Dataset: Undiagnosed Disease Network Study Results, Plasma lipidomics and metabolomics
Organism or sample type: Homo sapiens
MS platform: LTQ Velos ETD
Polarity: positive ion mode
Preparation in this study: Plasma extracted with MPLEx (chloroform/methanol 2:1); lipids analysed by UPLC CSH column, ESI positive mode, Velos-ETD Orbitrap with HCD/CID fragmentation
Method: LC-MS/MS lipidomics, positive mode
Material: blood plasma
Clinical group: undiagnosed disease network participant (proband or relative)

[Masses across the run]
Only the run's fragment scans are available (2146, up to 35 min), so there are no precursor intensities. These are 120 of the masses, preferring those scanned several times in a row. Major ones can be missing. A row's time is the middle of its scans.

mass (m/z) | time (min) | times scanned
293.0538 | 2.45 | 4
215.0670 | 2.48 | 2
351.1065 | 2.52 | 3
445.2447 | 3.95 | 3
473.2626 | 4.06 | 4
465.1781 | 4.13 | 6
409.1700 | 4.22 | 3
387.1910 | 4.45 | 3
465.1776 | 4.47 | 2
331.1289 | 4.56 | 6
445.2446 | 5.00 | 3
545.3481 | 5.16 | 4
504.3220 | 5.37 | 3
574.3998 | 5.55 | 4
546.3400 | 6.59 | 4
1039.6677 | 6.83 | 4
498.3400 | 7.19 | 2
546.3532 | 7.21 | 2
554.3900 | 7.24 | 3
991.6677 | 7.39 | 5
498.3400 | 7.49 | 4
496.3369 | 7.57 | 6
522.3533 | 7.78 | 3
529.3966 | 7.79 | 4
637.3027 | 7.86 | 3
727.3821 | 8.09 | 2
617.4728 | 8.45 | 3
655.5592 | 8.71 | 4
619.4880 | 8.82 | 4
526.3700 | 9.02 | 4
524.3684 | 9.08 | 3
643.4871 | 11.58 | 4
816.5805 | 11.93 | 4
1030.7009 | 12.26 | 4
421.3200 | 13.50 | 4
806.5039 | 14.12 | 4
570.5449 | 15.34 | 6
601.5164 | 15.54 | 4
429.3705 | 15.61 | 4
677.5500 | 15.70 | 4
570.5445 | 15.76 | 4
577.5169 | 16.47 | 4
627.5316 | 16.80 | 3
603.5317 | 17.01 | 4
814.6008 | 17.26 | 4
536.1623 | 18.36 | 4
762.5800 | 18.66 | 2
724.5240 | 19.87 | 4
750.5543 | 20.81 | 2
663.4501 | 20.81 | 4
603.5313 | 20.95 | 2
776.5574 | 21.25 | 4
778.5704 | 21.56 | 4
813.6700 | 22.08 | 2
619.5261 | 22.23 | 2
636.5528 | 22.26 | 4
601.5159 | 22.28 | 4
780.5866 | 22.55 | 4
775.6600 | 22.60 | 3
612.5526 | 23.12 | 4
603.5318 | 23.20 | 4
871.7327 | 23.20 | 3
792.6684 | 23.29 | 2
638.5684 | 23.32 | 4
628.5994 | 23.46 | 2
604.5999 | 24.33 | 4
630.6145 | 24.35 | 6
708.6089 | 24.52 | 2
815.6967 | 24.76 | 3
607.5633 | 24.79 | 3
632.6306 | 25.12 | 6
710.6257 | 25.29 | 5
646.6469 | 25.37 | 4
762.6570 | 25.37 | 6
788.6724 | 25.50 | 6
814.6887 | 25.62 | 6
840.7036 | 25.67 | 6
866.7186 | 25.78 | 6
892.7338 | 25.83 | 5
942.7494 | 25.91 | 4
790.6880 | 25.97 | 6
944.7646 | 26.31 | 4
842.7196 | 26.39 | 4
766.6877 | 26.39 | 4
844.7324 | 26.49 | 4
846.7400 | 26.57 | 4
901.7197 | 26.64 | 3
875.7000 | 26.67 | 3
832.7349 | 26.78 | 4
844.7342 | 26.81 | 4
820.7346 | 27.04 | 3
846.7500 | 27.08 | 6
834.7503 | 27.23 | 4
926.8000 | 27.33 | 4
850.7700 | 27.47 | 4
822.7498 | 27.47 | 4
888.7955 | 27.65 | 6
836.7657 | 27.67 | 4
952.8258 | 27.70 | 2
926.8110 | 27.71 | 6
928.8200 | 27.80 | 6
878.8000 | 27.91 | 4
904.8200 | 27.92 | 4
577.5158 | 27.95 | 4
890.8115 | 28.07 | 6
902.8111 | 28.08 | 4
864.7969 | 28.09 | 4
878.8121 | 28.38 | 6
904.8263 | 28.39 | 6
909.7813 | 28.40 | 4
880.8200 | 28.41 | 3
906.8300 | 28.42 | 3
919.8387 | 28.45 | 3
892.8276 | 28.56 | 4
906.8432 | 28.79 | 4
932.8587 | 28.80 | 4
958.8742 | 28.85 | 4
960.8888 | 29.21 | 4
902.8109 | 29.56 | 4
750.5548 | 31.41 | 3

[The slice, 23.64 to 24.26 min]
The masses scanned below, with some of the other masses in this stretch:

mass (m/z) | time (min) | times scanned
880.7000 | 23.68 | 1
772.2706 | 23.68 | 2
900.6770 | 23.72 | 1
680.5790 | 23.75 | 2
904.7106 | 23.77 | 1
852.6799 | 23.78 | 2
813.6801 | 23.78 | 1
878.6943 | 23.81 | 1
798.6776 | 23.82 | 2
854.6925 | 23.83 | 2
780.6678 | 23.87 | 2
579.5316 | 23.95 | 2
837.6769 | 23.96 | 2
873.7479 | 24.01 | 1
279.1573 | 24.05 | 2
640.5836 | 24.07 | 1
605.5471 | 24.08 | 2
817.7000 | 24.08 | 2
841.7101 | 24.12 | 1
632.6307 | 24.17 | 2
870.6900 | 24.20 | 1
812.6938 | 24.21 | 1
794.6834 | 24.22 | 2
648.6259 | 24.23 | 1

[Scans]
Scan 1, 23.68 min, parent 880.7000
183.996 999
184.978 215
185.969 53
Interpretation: Tentative composition C52H97NO7P+. The selected precursor is its M+2 isotope peak.

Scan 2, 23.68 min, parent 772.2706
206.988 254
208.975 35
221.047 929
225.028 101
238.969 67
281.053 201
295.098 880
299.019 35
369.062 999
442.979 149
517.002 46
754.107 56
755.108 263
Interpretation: Reads as siloxane background ion. A better scan would help confirm this.

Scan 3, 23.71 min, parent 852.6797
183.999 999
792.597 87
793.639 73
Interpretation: Tentative composition C50H95NO7P+. A better scan would help confirm this.

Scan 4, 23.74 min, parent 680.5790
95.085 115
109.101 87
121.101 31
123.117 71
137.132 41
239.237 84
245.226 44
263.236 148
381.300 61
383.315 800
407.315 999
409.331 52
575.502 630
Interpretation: Likely formula C41H74O6 ([M+NH4]+, ion C41H78NO6+). Likely class: Glycerolipids.
Peak assignments:
- 95.085 C7H11+
- 109.101 C8H13+
- 123.117 C9H15+
- 137.132 C10H17+
- 239.237 C16H31O+
- 245.226 C18H29+
- 263.236 C18H31O+
- 381.300 C23H41O4+
- 383.315 C23H43O4+
- 407.315 C25H43O4+
- 409.331 C25H45O4+
- 575.502 C37H67O4+

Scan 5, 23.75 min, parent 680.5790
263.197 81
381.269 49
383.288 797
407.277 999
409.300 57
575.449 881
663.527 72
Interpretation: Tentative composition C41H78NO6+. Some main peaks are unassigned, so the spectrum may be mixed.

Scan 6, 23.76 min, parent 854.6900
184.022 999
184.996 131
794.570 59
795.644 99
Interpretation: Tentative composition C50H97NO7P+. A better scan would help confirm this.

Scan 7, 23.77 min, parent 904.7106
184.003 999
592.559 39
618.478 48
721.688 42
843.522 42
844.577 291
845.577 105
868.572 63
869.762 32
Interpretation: Tentatively the lipid PC O-46:6 (C54H98NO7P, [M+H]+). A better scan would help confirm this.

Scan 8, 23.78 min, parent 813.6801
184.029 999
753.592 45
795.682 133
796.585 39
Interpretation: Tentative composition C47H94N2O6P+. A better scan would help confirm this.

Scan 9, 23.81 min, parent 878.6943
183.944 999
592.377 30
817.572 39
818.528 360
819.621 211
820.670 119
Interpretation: Tentative composition C52H97NO7P+. A better scan would help confirm this. Some main peaks are unassigned, so the spectrum may be mixed.

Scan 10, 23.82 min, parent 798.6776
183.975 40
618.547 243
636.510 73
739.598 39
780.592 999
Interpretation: Ion formula C47H92NO8+; adduct and structure open. A better scan would help confirm this. Some main peaks are unassigned, so the spectrum may be mixed.

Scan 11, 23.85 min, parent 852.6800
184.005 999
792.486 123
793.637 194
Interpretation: Tentative composition C50H95NO7P+. A better scan would help confirm this.

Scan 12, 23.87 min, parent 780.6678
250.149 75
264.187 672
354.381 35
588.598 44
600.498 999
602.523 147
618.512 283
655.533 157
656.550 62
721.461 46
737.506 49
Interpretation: Ion formula C47H90NO7+; adduct and structure open. A better scan would help confirm this.

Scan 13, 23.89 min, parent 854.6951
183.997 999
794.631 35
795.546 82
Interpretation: Tentative composition C50H97NO7P+. A better scan would help confirm this. Some main peaks are unassigned, so the spectrum may be mixed.

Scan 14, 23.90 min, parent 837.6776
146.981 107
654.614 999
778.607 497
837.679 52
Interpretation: Probably SM 42:1;O2, C47H95N2O6P, as [M+Na]+.
Peak assignments:
- 146.981 C2H5NaO4P+
- 778.607 C44H86NNaO6P+ (loss of C3H9N)
- 837.679 C47H95N2NaO6P+ precursor

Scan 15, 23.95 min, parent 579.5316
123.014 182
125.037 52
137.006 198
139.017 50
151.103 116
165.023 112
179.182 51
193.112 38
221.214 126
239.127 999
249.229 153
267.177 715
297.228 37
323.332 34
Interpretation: Ion formula C37H71O4+; adduct and structure open. A better scan would help confirm this.

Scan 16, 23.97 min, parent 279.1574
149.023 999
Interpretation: Likely formula C16H22O4 ([M+H]+, ion C16H23O4+). Likely class: Benzene and substituted derivatives.
Candidates for C16H22O4 [M+H]+, with the chance of each:
- Dibutyl phthalate, CCCCOC(=O)c1ccccc1C(=O)OCCCC 27%
- Diisobutyl phthalate, CC(C)COC(=O)c1ccccc1C(=O)OCC(C)C 7%
- Octyl hydrogen phthalate, CCCCCCCCOC(=O)c1ccccc1C(=O)O 6%
- none of these 60%
Peak assignments:
- 149.023 C8H5O3+

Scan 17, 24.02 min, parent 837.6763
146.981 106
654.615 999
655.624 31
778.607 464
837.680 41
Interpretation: Probably SM 42:1;O2, C47H95N2O6P, as [M+Na]+.
Peak assignments:
- 146.981 C2H5NaO4P+
- 778.607 C44H86NNaO6P+ (loss of C3H9N)
- 837.680 C47H95N2NaO6P+ precursor

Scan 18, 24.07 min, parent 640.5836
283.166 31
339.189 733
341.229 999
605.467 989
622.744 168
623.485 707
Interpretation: Tentative composition C39H78NO5+. Some main peaks are unassigned, so the spectrum may be mixed.

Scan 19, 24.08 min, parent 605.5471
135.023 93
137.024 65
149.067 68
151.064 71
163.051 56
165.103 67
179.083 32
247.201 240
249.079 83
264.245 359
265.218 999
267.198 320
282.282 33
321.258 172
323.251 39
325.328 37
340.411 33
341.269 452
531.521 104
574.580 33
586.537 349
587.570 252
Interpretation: Ion formula C39H73O4+; adduct and structure open. A better scan would help confirm this.

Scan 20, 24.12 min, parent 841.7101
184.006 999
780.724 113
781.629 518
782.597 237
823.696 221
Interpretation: Probably SM 44:2;O2, C49H97N2O6P, as [M+H]+. A better scan would help confirm this.
Peak assignments:
- 781.629 C46H88NO6P+•

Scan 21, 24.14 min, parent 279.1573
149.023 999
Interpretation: Likely formula C16H22O4 ([M+H]+, ion C16H23O4+). Likely class: Benzene and substituted derivatives.
Candidates for C16H22O4 [M+H]+, with the chance of each:
- Dibutyl phthalate, CCCCOC(=O)c1ccccc1C(=O)OCCCC 29%
- Diisobutyl phthalate, CC(C)COC(=O)c1ccccc1C(=O)OCC(C)C 8%
- Octyl hydrogen phthalate, CCCCCCCCOC(=O)c1ccccc1C(=O)O 7%
- none of these 56%
Peak assignments:
- 149.023 C8H5O3+

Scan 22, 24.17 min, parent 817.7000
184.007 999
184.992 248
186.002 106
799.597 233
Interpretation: Tentative composition C47H96N2O6P+. The selected precursor is its M+2 isotope peak.

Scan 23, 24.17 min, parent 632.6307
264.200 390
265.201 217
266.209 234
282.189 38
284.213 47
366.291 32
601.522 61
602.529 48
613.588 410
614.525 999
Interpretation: Ion formula C42H82NO2+; adduct and structure open. A better scan would help confirm this. Some main peaks are unassigned, so the spectrum may be mixed.

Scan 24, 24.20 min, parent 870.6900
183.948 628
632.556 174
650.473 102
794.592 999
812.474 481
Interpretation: Tentative composition C50H97NO8P+. A better scan would help confirm this. Some main peaks are unassigned, so the spectrum may be mixed.

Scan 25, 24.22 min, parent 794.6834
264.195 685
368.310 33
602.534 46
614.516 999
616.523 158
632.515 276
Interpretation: Ion formula C48H92NO7+; adduct and structure open. A better scan would help confirm this.

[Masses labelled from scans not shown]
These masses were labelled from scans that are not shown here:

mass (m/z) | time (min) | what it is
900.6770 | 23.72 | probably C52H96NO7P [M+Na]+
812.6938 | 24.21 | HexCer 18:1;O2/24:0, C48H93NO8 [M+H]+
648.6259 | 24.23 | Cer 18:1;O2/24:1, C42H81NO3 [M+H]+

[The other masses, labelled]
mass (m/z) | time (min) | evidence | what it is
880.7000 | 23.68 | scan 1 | perhaps an isotope peak of C52H97NO7P+
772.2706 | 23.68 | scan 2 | probably a siloxane background ion
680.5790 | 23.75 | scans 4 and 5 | probably C41H74O6 [M+NH4]+
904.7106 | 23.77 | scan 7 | tentatively PC O-46:6, C54H98NO7P [M+H]+
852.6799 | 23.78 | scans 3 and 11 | tentatively C50H95NO7P+
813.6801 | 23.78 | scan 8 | tentatively C47H94N2O6P+
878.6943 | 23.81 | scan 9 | tentatively C52H97NO7P+ (the spectrum may be mixed)
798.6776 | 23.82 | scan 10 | probably C47H92NO8+ (the spectrum may be mixed)
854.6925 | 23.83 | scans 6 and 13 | tentatively C50H97NO7P+
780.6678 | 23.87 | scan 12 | probably C47H90NO7+
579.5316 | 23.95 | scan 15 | probably C37H71O4+
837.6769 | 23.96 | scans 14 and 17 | likely SM 42:1;O2, C47H95N2O6P [M+Na]+
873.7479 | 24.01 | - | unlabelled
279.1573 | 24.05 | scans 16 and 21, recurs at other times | probably C16H22O4 [M+H]+ (perhaps background, or a peak's tail)
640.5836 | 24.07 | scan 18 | tentatively C39H78NO5+ (the spectrum may be mixed)
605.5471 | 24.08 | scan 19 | probably C39H73O4+
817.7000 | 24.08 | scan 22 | perhaps an isotope peak of C47H96N2O6P+
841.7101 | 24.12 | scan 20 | likely SM 44:2;O2, C49H97N2O6P [M+H]+
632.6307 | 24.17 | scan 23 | probably C42H82NO2+ (the spectrum may be mixed)
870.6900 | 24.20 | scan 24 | tentatively C50H97NO8P+ (the spectrum may be mixed)
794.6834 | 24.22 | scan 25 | probably C48H92NO7+